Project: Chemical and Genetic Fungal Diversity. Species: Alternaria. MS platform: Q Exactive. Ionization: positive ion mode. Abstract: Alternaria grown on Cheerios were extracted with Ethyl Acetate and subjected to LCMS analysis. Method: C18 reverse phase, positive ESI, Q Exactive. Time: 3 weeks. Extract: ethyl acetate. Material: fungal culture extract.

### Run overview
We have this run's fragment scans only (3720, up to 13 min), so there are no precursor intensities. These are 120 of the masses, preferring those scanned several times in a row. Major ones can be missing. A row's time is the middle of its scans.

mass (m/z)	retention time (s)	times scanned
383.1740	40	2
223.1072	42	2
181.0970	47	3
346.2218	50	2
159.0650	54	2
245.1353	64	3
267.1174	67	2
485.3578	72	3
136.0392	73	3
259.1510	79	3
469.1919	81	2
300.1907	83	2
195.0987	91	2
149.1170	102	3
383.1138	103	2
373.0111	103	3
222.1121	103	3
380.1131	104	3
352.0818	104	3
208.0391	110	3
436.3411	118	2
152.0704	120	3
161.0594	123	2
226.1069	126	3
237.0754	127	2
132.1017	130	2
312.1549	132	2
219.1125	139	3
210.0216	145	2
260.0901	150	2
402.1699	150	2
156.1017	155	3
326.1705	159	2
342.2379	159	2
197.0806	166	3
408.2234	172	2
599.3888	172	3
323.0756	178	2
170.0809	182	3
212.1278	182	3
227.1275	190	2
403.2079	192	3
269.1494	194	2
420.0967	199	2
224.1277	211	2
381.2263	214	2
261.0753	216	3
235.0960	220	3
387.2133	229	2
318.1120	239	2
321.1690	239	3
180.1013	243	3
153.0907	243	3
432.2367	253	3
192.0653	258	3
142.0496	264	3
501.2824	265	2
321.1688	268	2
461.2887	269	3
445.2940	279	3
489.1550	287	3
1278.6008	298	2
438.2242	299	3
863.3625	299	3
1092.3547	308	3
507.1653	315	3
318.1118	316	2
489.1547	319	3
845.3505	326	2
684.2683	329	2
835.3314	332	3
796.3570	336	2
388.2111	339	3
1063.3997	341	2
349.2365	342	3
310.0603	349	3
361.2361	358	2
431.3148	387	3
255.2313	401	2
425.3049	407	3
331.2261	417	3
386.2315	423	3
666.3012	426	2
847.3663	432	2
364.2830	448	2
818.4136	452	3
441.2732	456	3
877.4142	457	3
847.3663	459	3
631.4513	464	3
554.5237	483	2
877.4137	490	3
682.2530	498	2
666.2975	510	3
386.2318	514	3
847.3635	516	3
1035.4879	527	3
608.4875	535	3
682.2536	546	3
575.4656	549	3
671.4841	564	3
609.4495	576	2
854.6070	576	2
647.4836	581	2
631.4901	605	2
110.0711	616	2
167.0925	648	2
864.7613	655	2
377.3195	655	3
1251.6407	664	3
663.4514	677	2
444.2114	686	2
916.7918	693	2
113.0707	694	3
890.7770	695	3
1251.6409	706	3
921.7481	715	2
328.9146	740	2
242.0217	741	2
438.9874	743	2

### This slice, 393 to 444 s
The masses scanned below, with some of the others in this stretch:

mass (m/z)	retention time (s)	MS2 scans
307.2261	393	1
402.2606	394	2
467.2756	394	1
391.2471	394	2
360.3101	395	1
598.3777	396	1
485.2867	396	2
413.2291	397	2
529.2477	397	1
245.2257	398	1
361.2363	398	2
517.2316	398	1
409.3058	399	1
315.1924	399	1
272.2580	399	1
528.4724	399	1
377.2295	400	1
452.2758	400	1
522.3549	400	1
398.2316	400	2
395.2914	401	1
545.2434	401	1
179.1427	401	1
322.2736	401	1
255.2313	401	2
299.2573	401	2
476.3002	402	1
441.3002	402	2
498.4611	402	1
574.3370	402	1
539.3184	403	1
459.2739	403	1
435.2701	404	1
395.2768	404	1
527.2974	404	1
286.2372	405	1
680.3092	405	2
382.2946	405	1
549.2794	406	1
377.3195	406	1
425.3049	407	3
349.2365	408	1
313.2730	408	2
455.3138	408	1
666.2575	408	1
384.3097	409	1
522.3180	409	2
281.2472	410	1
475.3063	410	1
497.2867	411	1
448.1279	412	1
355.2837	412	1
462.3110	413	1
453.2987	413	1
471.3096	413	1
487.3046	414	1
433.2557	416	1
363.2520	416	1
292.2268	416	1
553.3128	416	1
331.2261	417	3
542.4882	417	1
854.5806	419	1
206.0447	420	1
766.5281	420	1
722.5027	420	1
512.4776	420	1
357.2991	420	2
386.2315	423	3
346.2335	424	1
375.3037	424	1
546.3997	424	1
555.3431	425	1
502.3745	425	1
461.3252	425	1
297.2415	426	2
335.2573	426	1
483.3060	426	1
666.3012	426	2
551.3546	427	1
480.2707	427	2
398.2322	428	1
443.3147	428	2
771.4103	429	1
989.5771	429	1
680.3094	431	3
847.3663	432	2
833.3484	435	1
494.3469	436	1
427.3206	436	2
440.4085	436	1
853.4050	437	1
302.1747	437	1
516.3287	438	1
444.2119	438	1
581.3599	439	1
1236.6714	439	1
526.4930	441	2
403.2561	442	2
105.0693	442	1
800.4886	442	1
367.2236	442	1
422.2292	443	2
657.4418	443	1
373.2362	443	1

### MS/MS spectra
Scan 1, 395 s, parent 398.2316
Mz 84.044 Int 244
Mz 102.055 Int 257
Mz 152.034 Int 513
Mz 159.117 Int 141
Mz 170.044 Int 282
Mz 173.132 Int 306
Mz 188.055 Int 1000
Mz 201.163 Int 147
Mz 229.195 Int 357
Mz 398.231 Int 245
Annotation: Ion C24H32NO4+, likely [M+H]+ of C24H31NO4; structure open. Estimated probability 0.94.
Peaks: 84.044 = C4H6NO+; 102.055 = C4H8NO2+; 152.034 = C7H6NO3+; 159.117 = C12H15+; 170.044 = C7H8NO4+; 173.132 = C13H17+; 201.163 = C15H21+; 229.195 = C17H25+; 398.231 = precursor
Structure candidates for C24H31NO4 [M+H]+, most likely first: Altercrasin E, CC=CC1C=C2C=CC3CC(C)CCC3C2(C)C(=O)C12C(=O)NC(C(C)O)C2=O, p=0.15; CC=CC=CC1C=CC2CC(C)C=CC2C1(C)C(O)=C1C(=O)NC(C(C)O)C1=O (in silico), p=0.10; something else, p=0.75

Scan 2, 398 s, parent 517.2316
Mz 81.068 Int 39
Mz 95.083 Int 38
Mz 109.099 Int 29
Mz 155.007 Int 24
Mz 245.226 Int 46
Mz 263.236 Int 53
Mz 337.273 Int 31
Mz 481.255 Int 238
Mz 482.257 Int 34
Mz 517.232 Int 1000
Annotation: Ion C27H39ClNaO6+, likely [M+Na]+ of C27H39ClO6; structure open. This scan alone may not settle the call. Estimated probability 0.81.
Peaks: 245.226 = C18H29+; 263.236 = C18H31O+; 337.273 = C21H37O3+; 481.255 = C27H38NaO6+; 517.232 = precursor

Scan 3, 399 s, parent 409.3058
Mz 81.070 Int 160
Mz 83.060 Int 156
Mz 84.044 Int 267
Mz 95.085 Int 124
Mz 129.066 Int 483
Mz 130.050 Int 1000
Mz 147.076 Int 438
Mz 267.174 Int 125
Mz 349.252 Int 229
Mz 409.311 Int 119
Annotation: Tentatively the lipid FA 18:2 amide of glutamine (C23H40N2O4, [M+H]+). Estimated probability 0.52.
Peaks: 81.070 = C6H9+; 83.060 = C4H7N2+; 84.044 = C4H6NO+; 95.085 = C7H11+; 129.066 = C5H9N2O2+; 130.050 = C5H8NO3+; 147.076 = C5H11N2O3+

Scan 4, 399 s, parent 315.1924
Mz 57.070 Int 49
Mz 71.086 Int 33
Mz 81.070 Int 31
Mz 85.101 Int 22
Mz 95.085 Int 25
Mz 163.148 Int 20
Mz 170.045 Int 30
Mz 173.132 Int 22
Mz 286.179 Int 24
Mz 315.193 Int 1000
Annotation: Ion C18H28NaO3+, likely [M+Na]+ of C18H28O3; structure open. This scan alone may not settle the call. Estimated probability 0.75.
Peaks: 57.070 = C4H9+; 71.086 = C5H11+; 81.070 = C6H9+; 85.101 = C6H13+; 95.085 = C7H11+; 163.148 = C12H19+; 173.132 = C13H17+; 315.193 = precursor

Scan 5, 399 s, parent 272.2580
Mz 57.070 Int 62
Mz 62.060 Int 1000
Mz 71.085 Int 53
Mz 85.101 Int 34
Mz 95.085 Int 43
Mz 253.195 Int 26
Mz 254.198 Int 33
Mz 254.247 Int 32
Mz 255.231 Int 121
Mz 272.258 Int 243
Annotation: [M+H]+ of NAE 14:0, C16H33NO2 (rule-based lipid annotation).
Peaks: 57.070 = C4H9+; 62.060 = C2H8NO+; 71.085 = C5H11+; 95.085 = C7H11+; 255.231 = C16H31O2+; 272.258 = precursor

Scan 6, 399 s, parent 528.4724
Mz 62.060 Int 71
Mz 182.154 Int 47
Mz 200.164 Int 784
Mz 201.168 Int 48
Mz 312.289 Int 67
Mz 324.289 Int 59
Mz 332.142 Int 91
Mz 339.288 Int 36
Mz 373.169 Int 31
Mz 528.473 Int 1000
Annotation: Best ion formula, uncertain: C30H62N3O4+. Estimated probability 0.58.
Peaks: 62.060 = C2H8NO+; 182.154 = C11H20NO+; 200.164 = C11H22NO2+; 312.289 = C19H38NO2+; 324.289 = C20H38NO2+; 339.288 = C21H39O3+; 528.473 = precursor

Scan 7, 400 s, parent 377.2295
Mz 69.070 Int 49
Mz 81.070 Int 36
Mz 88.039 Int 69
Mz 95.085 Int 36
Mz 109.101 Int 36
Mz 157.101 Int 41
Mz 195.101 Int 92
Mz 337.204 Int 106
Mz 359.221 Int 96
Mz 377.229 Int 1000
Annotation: Best ion formula, uncertain: C20H34NaO5+. Estimated probability 0.86.
Peaks: 69.070 = C5H9+; 81.070 = C6H9+; 95.085 = C7H11+; 109.101 = C8H13+; 157.101 = C12H13+; 195.101 = C11H15O3+; 377.229 = precursor

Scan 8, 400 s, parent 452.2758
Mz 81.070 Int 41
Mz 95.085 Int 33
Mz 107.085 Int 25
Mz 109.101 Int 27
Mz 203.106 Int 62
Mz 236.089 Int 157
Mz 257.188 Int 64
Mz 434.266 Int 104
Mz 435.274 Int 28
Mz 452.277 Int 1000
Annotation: Likely Antibiotic PF 1052, CCC(C)C1C(=O)C(=C(O)C2C3C(C)CC(C)CC3C=CC2C2(C)OC2C)C(=O)N1C or a close isomer (C26H39NO4, [M+Na]+). Estimated probability 0.78.
Peaks: 81.070 = C6H9+; 95.085 = C7H11+; 107.085 = C8H11+; 109.101 = C8H13+; 203.106 = C13H15O2+; 236.089 = C10H15NNaO4+; 434.266 = C26H37NNaO3+; 435.274 = C26H38NNaO3+•; 452.277 = precursor
Structure candidates for C26H39NO4 [M+Na]+, most likely first: Antibiotic PF 1052, CCC(C)C1C(=O)C(=C(O)C2C3C(C)CC(C)CC3C=CC2C2(C)OC2C)C(=O)N1C, p=0.40; C=C(C(C)O)C1C=CC2CC(C)CC(C)C2C1C(O)=C1C(=O)C(C(C)CC)N(C)C1=O, p=0.04; Myceliothermophin F, CC=C(C)C1C(C)=CC2(C)CC(C)(O)CCC2C1C(=O)C1=CC(O)(CC(C)C)NC1=O, p=0.03; something else, p=0.53

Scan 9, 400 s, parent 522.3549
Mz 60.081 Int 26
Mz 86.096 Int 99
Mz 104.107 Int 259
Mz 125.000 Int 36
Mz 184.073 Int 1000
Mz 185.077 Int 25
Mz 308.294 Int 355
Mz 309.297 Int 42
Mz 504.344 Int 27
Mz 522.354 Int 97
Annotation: Lipid: LPC 18:1 (C26H52NO7P, [M+H]+).
Peaks: 86.096 = C5H12N+; 104.107 = C5H14NO+; 184.073 = C5H15NO4P+; 308.294 = C20H38NO+; 522.354 = precursor

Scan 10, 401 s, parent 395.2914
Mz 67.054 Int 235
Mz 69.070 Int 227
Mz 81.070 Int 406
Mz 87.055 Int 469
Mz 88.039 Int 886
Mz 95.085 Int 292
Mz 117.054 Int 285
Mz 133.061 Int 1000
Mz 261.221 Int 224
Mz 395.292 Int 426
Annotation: Tentatively the lipid FA 18:2 amide of asparagine (C22H38N2O4, [M+H]+). Estimated probability 0.64.
Peaks: 67.054 = C5H7+; 69.070 = C5H9+; 81.070 = C6H9+; 87.055 = C3H7N2O+; 88.039 = C3H6NO2+; 95.085 = C7H11+; 117.054 = C5H9O3+; 133.061 = C4H9N2O3+; 261.221 = C18H29O+; 395.292 = precursor

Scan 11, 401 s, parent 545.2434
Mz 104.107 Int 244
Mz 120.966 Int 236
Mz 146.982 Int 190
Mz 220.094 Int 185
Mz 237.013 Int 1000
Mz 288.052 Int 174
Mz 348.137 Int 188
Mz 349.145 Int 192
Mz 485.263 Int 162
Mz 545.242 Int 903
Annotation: Small ions: 104.107 C5H14NO+. Often a marker: 104.107 (choline); isomers are possible. No confident formula. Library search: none.

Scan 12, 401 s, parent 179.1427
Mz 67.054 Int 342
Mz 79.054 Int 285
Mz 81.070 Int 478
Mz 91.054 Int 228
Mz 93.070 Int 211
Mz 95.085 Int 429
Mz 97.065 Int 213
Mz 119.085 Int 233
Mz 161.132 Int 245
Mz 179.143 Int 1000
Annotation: Composition C12H19O+; not identified further. Estimated probability 1.00.
Peaks: 67.054 = C5H7+; 79.054 = C6H7+; 81.070 = C6H9+; 91.054 = C7H7+; 93.070 = C7H9+; 95.085 = C7H11+; 97.065 = C6H9O+; 119.085 = C9H11+; 161.132 = C12H17+; 179.143 = precursor

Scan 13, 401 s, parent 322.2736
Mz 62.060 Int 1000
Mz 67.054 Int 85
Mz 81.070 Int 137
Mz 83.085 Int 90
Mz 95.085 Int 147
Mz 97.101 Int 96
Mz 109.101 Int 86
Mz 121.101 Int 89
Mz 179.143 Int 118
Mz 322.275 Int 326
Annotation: Tentatively the lipid NAE 18:3 (C20H35NO2, [M+H]+). Estimated probability 0.95.
Peaks: 62.060 = C2H8NO+; 67.054 = C5H7+; 81.070 = C6H9+; 83.085 = C6H11+; 95.085 = C7H11+; 97.101 = C7H13+; 109.101 = C8H13+; 121.101 = C9H13+; 179.143 = C12H19O+; 322.275 = precursor

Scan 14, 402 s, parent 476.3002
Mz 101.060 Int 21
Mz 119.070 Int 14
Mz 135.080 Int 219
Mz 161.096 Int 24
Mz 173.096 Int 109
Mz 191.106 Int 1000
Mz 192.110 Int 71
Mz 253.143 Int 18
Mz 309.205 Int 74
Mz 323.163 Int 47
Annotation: [M+NH4]+ of C27H38O6, probably CCCCOCCOCC(O)COc1ccc(C(C)(C)c2ccc(OCC3CO3)cc2)cc1. Estimated probability 0.78.
Peaks: 135.080 = C9H11O+; 173.096 = C12H13O+; 191.106 = C12H15O2+ (*C(C)(C)c1ccc(OCC2CO2)cc1); 309.205 = C18H29O4+ (*C(C)(C)c1ccc(OCC(O)COCCOCCCC)cc1)
Structure candidates for C27H38O6 [M+NH4]+, most likely first: CCCCOCCOCC(O)COc1ccc(C(C)(C)c2ccc(OCC3CO3)cc2)cc1, p=0.78; something else, p=0.22

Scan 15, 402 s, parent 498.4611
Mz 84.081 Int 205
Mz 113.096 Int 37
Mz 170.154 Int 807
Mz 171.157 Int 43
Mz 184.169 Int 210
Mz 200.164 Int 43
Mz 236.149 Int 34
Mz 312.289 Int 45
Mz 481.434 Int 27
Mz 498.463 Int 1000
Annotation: Best ion formula, uncertain: C29H60N3O3+. Estimated probability 0.51.
Peaks: 84.081 = C5H10N+; 113.096 = C7H13O+; 170.154 = C10H20NO+; 184.169 = C11H22NO+; 200.164 = C11H22NO2+; 312.289 = C19H38NO2+; 498.463 = precursor

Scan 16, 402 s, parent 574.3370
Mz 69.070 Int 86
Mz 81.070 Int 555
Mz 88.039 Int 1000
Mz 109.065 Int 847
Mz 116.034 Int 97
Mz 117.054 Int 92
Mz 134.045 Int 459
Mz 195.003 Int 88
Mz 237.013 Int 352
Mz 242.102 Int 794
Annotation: Best ion formula, uncertain: C32H48NO8+. Estimated probability 0.77.
Peaks: 69.070 = C5H9+; 81.070 = C6H9+; 88.039 = C3H6NO2+; 109.065 = C7H9O+; 116.034 = C4H6NO3+; 117.054 = C5H9O3+; 134.045 = C4H8NO4+; 242.102 = C11H16NO5+

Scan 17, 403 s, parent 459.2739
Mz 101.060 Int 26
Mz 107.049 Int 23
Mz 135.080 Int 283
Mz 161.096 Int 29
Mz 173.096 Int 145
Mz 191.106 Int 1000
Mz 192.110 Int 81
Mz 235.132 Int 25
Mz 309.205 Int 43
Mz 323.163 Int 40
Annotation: Appears at about the same time as scan 14, and the two masses fit one molecule, C27H38O6, as [M+NH4]+ there and [M+H]+ here. [M+H]+ of C27H38O6, probably CCCCOCCOCC(O)COc1ccc(C(C)(C)c2ccc(OCC3CO3)cc2)cc1. Estimated probability 0.71.
Peaks: 135.080 = C9H11O+; 173.096 = C12H13O+; 191.106 = C12H15O2+ (*C(C)(C)c1ccc(OCC2CO2)cc1); 309.205 = C18H29O4+ (*C(C)(C)c1ccc(OCC(O)COCCOCCCC)cc1)
Structure candidates for C27H38O6 [M+H]+, most likely first: CCCCOCCOCC(O)COc1ccc(C(C)(C)c2ccc(OCC3CO3)cc2)cc1, p=0.71; something else, p=0.29

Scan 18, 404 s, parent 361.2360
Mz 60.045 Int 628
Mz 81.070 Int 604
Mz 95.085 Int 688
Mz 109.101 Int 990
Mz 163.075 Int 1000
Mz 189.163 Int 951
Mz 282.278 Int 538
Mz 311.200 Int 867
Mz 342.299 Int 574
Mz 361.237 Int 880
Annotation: Ion C22H33O4+, likely [M+H]+ of C22H32O4; structure open. Estimated probability 0.88.
Peaks: 81.070 = C6H9+; 95.085 = C7H11+; 109.101 = C8H13+; 163.075 = C10H11O2+; 189.163 = C14H21+; 311.200 = C21H27O2+; 361.237 = precursor
Structure candidates for C22H32O4 [M+H]+, most likely first: Guignardone Y, COC1CC(O)C2=C(CC3C(C(C)=CCC=C(C)C)CCC3(C)O2)C1=O, p=0.17; something else, p=0.83

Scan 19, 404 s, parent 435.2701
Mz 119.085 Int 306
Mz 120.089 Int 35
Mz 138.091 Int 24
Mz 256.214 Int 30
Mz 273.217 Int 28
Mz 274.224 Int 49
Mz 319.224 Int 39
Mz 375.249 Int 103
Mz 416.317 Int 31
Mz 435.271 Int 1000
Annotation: Losses from the precursor: C2H4O2 to 375.249. Small ions: 138.091 C8H12NO+, 119.085 C9H11+. No confident formula. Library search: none.

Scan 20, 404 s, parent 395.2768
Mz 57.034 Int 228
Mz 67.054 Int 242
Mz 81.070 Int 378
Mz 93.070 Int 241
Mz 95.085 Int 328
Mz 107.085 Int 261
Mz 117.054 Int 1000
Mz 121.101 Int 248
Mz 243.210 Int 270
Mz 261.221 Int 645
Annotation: Ion C23H39O5+, likely [M+H]+ of C23H38O5; structure open. Estimated probability 0.93. Class: Glycerolipids.
Peaks: 57.034 = C3H5O+; 67.054 = C5H7+; 81.070 = C6H9+; 93.070 = C7H9+; 95.085 = C7H11+; 107.085 = C8H11+; 117.054 = C5H9O3+; 121.101 = C9H13+; 243.210 = C18H27+; 261.221 = C18H29O+

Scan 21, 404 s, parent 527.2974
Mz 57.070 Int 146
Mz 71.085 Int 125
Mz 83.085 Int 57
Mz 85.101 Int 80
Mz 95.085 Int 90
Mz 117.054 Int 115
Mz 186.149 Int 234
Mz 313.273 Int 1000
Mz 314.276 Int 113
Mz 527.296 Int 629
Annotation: Best ion formula, uncertain: C29H44NaO7+. Estimated probability 0.59.
Peaks: 57.070 = C4H9+; 71.085 = C5H11+; 83.085 = C6H11+; 85.101 = C6H13+; 95.085 = C7H11+; 117.054 = C5H9O3+; 313.273 = C19H37O3+; 527.296 = precursor

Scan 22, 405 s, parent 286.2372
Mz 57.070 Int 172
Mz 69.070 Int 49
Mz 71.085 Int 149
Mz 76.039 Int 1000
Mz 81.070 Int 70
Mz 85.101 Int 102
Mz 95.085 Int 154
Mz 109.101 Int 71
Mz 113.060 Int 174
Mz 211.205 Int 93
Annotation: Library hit: Gly-C14:0; C16H31NO3; [M+H]+; CCCCCCCCCCCCCC(=O)NCC(=O)O. Chain, branch and double-bond positions are not determined.
Peaks: 57.070 = C4H9+; 69.070 = C5H9+; 71.085 = C5H11+; 76.039 = C2H6NO2+; 81.070 = C6H9+; 85.101 = C6H13+; 95.085 = C7H11+; 109.101 = C8H13+

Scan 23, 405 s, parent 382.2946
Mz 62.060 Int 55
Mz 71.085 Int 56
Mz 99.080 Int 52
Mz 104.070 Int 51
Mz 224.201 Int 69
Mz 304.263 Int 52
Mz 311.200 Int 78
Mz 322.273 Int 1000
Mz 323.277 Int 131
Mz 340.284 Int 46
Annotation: Composition C22H40NO4+; not identified further. Estimated probability 0.99.
Peaks: 62.060 = C2H8NO+; 71.085 = C5H11+; 99.080 = C6H11O+; 104.070 = C4H10NO2+; 224.201 = C14H26NO+; 304.263 = C20H34NO+; 322.273 = C20H36NO2+; 340.284 = C20H38NO3+

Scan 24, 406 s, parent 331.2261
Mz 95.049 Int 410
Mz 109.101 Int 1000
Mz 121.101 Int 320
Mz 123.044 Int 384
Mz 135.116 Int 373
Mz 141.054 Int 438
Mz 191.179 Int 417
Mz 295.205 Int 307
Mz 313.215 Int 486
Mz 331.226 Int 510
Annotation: Composition C21H31O3+; not identified further. Estimated probability 1.00.
Peaks: 95.049 = C6H7O+; 109.101 = C8H13+; 121.101 = C9H13+; 123.044 = C7H7O2+; 135.116 = C10H15+; 141.054 = C7H9O3+; 191.179 = C14H23+; 295.205 = C21H27O+; 313.215 = C21H29O2+; 331.226 = precursor

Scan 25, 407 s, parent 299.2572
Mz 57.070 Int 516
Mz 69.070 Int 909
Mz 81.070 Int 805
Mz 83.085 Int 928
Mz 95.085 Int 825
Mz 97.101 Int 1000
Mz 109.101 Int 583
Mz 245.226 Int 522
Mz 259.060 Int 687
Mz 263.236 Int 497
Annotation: Composition C18H35O3+; not identified further. Estimated probability 1.00.
Peaks: 57.070 = C4H9+; 69.070 = C5H9+; 81.070 = C6H9+; 83.085 = C6H11+; 95.085 = C7H11+; 97.101 = C7H13+; 109.101 = C8H13+; 245.226 = C18H29+; 263.236 = C18H31O+

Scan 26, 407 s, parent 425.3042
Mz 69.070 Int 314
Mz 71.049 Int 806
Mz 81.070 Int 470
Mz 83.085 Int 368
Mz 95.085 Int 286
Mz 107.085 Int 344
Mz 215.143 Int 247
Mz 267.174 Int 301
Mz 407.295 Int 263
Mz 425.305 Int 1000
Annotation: Best ion formula, uncertain: C28H41O3+. Estimated probability 0.83.
Peaks: 69.070 = C5H9+; 71.049 = C4H7O+; 81.070 = C6H9+; 83.085 = C6H11+; 95.085 = C7H11+; 107.085 = C8H11+; 215.143 = C15H19O+; 267.174 = C19H23O+; 407.295 = C28H39O2+; 425.305 = precursor

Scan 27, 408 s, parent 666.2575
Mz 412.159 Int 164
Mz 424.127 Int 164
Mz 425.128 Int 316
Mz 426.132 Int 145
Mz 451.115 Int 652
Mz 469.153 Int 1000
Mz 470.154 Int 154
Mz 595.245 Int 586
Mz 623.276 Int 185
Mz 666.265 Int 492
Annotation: No confident formula. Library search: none.

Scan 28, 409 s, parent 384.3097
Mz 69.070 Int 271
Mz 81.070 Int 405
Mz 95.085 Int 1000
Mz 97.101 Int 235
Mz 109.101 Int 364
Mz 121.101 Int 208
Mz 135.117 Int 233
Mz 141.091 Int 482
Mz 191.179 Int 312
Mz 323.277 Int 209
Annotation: Ion C22H42NO4+, likely [M+NH4]+ of C22H38O4; structure open. Estimated probability 0.95.
Peaks: 69.070 = C5H9+; 81.070 = C6H9+; 95.085 = C7H11+; 97.101 = C7H13+; 109.101 = C8H13+; 121.101 = C9H13+; 135.117 = C10H15+; 141.091 = C8H13O2+; 191.179 = C14H23+

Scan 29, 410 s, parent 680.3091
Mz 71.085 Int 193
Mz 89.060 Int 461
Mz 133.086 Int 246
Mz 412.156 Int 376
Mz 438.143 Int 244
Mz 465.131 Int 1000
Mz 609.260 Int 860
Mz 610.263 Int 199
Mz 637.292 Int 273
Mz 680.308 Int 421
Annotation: Small ions: 133.086 C6H13O3+, 89.060 C4H9O2+, 71.085 C5H11+. Often a marker: 133.086 (polyethylene glycol unit), 89.060 (polyethylene glycol unit); isomers are possible. No confident formula. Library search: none.

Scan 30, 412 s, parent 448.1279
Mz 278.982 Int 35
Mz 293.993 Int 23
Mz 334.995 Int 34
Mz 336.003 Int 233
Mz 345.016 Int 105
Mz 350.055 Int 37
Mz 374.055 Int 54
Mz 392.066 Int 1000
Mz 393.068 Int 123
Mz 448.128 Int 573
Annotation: Likely metal adduct ion. Estimated probability 0.50.

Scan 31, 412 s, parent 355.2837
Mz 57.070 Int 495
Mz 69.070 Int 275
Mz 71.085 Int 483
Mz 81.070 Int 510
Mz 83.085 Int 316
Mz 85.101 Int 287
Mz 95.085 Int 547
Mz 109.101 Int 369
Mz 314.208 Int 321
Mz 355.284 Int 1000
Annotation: Composition C21H39O4+; not identified further. Estimated probability 1.00.
Peaks: 57.070 = C4H9+; 69.070 = C5H9+; 71.085 = C5H11+; 81.070 = C6H9+; 83.085 = C6H11+; 85.101 = C6H13+; 95.085 = C7H11+; 109.101 = C8H13+; 355.284 = precursor

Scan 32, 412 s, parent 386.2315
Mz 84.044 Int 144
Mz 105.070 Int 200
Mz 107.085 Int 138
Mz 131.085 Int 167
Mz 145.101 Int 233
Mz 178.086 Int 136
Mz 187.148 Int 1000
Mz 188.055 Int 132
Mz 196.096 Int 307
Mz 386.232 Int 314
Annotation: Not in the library, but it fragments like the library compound (CC=CC=CC1C=CC2CC(C)CCC2C1(C)C(=O)c1c(O)[nH]c(C(C)O)c1O) offset by -14.0157 = -CH2. Ion C23H32NO4+, neutral C23H31NO4. The scaffold is a hypothesis.
Peaks: 84.044 = C4H6NO+; 105.070 = C8H9+; 107.085 = C8H11+; 131.085 = C10H11+; 145.101 = C11H13+; 178.086 = C10H12NO2+; 187.148 = C14H19+; 196.096 = C10H14NO3+; 386.232 = precursor

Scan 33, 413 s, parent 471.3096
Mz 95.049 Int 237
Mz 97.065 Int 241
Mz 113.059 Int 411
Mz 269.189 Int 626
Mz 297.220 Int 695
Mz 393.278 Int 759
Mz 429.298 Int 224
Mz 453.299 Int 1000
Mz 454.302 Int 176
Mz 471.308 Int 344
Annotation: Composition C29H43O5+; not identified further. Estimated probability 0.99.
Peaks: 95.049 = C6H7O+; 97.065 = C6H9O+; 113.059 = C6H9O2+; 269.189 = C19H25O+; 297.220 = C21H29O+; 393.278 = C27H37O2+; 429.298 = C27H41O4+; 453.299 = C29H41O4+; 471.308 = precursor

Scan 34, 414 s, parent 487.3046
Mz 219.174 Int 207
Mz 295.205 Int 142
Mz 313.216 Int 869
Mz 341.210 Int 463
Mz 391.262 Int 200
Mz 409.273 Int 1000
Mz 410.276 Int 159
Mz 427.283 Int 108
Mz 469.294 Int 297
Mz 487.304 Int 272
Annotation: Composition C29H43O6+; not identified further. Estimated probability 1.00.
Peaks: 219.174 = C15H23O+; 295.205 = C21H27O+; 313.216 = C21H29O2+; 341.210 = C22H29O3+; 391.262 = C27H35O2+; 409.273 = C27H37O3+; 427.283 = C27H39O4+; 469.294 = C29H41O5+; 487.304 = precursor

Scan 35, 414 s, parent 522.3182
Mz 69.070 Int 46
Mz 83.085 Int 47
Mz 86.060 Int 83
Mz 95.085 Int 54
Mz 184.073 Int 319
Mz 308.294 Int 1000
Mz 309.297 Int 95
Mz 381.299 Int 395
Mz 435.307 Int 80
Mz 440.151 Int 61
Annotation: Composition C25H49NO8P+; not identified further. Estimated probability 0.99.
Peaks: 69.070 = C5H9+; 83.085 = C6H11+; 86.060 = C4H8NO+; 95.085 = C7H11+; 184.073 = C5H15NO4P+; 308.294 = C20H38NO+; 381.299 = C23H41O4+

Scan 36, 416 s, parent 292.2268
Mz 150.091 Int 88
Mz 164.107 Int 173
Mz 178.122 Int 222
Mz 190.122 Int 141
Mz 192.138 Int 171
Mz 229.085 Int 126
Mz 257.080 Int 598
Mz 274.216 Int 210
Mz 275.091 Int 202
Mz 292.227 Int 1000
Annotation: Best ion formula, uncertain: C18H30NO2+. Estimated probability 0.76.
Peaks: 150.091 = C9H12NO+; 164.107 = C10H14NO+; 178.122 = C11H16NO+; 190.122 = C12H16NO+; 192.138 = C12H18NO+; 274.216 = C18H28NO+; 292.227 = precursor

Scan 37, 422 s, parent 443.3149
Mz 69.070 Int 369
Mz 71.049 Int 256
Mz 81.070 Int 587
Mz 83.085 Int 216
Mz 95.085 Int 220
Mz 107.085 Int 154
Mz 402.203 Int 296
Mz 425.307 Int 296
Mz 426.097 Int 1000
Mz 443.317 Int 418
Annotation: Composition C28H43O4+; not identified further. Estimated probability 1.00.
Peaks: 69.070 = C5H9+; 71.049 = C4H7O+; 81.070 = C6H9+; 83.085 = C6H11+; 95.085 = C7H11+; 107.085 = C8H11+; 443.317 = precursor

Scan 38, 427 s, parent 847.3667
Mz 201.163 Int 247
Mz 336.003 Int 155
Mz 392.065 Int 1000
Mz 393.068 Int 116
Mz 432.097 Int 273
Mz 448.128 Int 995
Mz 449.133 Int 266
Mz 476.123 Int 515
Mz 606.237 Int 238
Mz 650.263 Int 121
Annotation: No confident formula. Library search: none.

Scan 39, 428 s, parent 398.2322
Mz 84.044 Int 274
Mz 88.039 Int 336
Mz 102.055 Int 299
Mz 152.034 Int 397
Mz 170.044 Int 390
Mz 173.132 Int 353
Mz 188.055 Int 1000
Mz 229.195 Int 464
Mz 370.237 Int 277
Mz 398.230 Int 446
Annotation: Best ion formula, uncertain: C24H32NO4+. Estimated probability 0.70.
Peaks: 84.044 = C4H6NO+; 88.039 = C3H6NO2+; 102.055 = C4H8NO2+; 152.034 = C7H6NO3+; 170.044 = C7H8NO4+; 173.132 = C13H17+; 229.195 = C17H25+; 370.237 = C23H32NO3+; 398.230 = precursor
Structure candidates for C24H31NO4 [M+H]+, most likely first: CC=CC=CC1C=CC2CC(C)C=CC2C1(C)C(O)=C1C(=O)NC(C(C)O)C1=O (in silico), p=0.12; Altercrasin E, CC=CC1C=C2C=CC3CC(C)CCC3C2(C)C(=O)C12C(=O)NC(C(C)O)C2=O, p=0.04; something else, p=0.84

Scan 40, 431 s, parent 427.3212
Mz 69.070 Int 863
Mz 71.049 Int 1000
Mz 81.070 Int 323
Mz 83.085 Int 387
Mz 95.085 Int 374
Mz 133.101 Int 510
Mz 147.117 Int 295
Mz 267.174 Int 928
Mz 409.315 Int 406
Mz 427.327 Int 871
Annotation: Small ions: 147.117 C11H15+, 133.101 C10H13+, 95.085 C7H11+, 83.085 C6H11+, 81.070 C6H9+, 71.049 C4H7O+, 69.070 C5H9+. No confident formula. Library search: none.

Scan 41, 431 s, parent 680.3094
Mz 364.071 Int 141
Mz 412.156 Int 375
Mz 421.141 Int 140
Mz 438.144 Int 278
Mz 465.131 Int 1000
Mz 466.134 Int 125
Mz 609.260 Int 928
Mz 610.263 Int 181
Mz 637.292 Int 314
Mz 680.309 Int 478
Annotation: No confident formula. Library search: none.

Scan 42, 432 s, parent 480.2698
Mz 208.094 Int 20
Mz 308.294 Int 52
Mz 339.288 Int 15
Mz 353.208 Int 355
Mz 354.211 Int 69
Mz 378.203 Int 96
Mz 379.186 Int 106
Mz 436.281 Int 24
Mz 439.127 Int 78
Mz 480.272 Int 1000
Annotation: Best ion formula, uncertain: C27H39NNaO5+. Estimated probability 0.51.
Peaks: 208.094 = C9H15NNaO3+; 353.208 = C21H30NaO3+; 378.203 = C22H29NNaO3+; 436.281 = C26H39NNaO3+; 480.272 = precursor

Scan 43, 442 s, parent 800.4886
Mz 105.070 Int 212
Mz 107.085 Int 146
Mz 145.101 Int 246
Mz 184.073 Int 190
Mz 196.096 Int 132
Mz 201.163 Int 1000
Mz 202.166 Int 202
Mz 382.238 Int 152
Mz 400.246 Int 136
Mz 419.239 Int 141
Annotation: Small ions: 145.101 C11H13+, 107.085 C8H11+, 105.070 C8H9+. No confident formula. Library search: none.

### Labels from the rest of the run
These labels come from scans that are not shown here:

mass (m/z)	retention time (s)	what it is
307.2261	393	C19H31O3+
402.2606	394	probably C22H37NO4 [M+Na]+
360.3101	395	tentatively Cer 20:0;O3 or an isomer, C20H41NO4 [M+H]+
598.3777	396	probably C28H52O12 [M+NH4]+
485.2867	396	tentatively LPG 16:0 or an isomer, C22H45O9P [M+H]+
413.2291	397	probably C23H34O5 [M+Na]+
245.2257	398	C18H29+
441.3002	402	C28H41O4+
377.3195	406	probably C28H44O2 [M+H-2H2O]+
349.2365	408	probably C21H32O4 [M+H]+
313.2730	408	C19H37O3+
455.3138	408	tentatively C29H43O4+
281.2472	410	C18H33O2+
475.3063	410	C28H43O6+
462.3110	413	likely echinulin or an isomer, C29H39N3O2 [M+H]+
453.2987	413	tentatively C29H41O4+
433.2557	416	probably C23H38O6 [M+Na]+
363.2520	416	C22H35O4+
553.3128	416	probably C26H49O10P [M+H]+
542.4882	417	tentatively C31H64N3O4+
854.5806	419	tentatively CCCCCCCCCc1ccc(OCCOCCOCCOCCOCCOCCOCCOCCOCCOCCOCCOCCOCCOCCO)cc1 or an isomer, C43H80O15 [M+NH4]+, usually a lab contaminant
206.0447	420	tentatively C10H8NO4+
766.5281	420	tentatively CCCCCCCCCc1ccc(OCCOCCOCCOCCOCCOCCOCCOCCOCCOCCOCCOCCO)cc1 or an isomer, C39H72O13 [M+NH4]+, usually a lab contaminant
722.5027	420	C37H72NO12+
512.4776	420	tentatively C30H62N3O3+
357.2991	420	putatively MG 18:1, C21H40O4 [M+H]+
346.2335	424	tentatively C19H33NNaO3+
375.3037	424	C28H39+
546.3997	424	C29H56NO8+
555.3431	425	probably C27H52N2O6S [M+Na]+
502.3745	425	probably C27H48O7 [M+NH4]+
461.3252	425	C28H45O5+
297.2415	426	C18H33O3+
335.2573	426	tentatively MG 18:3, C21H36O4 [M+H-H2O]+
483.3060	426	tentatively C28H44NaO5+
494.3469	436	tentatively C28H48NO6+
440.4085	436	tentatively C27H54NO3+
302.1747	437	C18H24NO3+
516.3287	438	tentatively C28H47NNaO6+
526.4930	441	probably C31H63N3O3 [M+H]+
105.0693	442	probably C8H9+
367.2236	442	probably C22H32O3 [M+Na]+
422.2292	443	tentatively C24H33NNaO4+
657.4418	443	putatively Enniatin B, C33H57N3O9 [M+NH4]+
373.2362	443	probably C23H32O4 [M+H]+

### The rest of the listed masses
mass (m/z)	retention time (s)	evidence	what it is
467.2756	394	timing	probably [M+H-H2O]+ of the molecule that gives 485.2867 (tentatively LPG 16:0 or an isomer)
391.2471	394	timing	probably [M+H]+ of the molecule that gives 413.2291 (C23H34O5)
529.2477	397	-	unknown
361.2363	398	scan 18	probably C22H32O4 [M+H]+
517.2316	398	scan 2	probably C27H39ClO6 [M+Na]+
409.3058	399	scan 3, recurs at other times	tentatively FA 18:2 amide of glutamine, C23H40N2O4 [M+H]+ (perhaps background, or a peak's tail)
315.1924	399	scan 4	probably C18H28O3 [M+Na]+
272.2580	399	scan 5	NAE 14:0, C16H33NO2 [M+H]+
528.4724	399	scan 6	tentatively C30H62N3O4+
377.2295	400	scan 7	tentatively C20H34NaO5+
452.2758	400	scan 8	likely Antibiotic PF 1052 or an isomer, C26H39NO4 [M+Na]+
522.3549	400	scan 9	LPC 18:1, C26H52NO7P [M+H]+
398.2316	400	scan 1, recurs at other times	probably C24H31NO4 [M+H]+ (perhaps background, or a peak's tail)
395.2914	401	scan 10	tentatively FA 18:2 amide of asparagine, C22H38N2O4 [M+H]+
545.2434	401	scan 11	unknown
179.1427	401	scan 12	C12H19O+
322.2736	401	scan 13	tentatively NAE 18:3, C20H35NO2 [M+H]+
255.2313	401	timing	probably [M+H-NH3]+ of the molecule that gives 272.2580 (NAE 14:0)
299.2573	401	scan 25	C18H35O3+
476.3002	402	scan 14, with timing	probably [M+NH4]+ of the molecule that gives 459.2739 (C27H38O6), usually a lab contaminant
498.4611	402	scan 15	tentatively C29H60N3O3+
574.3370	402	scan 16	tentatively C32H48NO8+
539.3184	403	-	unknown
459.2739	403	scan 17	likely CCCCOCCOCC(O)COc1ccc(C(C)(C)c2ccc(OCC3CO3)cc2)cc1, C27H38O6 [M+H]+, usually a lab contaminant
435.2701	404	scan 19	unknown
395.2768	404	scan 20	probably C23H38O5 [M+H]+
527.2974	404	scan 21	tentatively C29H44NaO7+
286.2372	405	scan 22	putatively Gly-C14:0 or an isomer, C16H31NO3 [M+H]+
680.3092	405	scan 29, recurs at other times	unknown (perhaps background, or a peak's tail)
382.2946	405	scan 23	C22H40NO4+
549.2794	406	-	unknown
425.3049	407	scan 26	tentatively C28H41O3+
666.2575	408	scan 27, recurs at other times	unknown (perhaps background, or a peak's tail)
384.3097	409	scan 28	probably C22H38O4 [M+NH4]+
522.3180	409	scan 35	C25H49NO8P+
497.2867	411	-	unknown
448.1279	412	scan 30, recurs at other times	probably a metal adduct ion (perhaps background, or a peak's tail)
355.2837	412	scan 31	C21H39O4+
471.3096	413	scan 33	C29H43O5+
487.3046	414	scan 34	C29H43O6+
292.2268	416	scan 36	tentatively C18H30NO2+
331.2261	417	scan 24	C21H31O3+
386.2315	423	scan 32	C23H32NO4+
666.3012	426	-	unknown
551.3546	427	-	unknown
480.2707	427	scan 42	tentatively C27H39NNaO5+
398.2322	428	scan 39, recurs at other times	tentatively C24H32NO4+ (perhaps background, or a peak's tail)
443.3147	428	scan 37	C28H43O4+
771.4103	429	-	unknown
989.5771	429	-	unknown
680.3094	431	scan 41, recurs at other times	unknown (perhaps background, or a peak's tail)
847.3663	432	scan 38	unknown
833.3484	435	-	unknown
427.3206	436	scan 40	unknown
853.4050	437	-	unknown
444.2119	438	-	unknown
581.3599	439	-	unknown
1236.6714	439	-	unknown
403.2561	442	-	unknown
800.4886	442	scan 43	unknown

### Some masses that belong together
- At 396 s, 2 masses probably come from one molecule, tentatively LPG 16:0 or an isomer (C22H45O9P): 485.2867 [M+H]+ and 467.2756 [M+H-H2O]+.
- At 397 s, 2 masses probably come from one molecule, C23H34O5: 413.2291 [M+Na]+ and 391.2471 [M+H]+.
- At 399 s, 2 masses probably come from one molecule, NAE 14:0 (C16H33NO2): 272.2580 [M+H]+ and 255.2313 [M+H-NH3]+.
- At 403 s, 2 masses probably come from one molecule, likely CCCCOCCOCC(O)COc1ccc(C(C)(C)c2ccc(OCC3CO3)cc2)cc1 (C27H38O6), usually a lab contaminant: 459.2739 [M+H]+ and 476.3002 [M+NH4]+.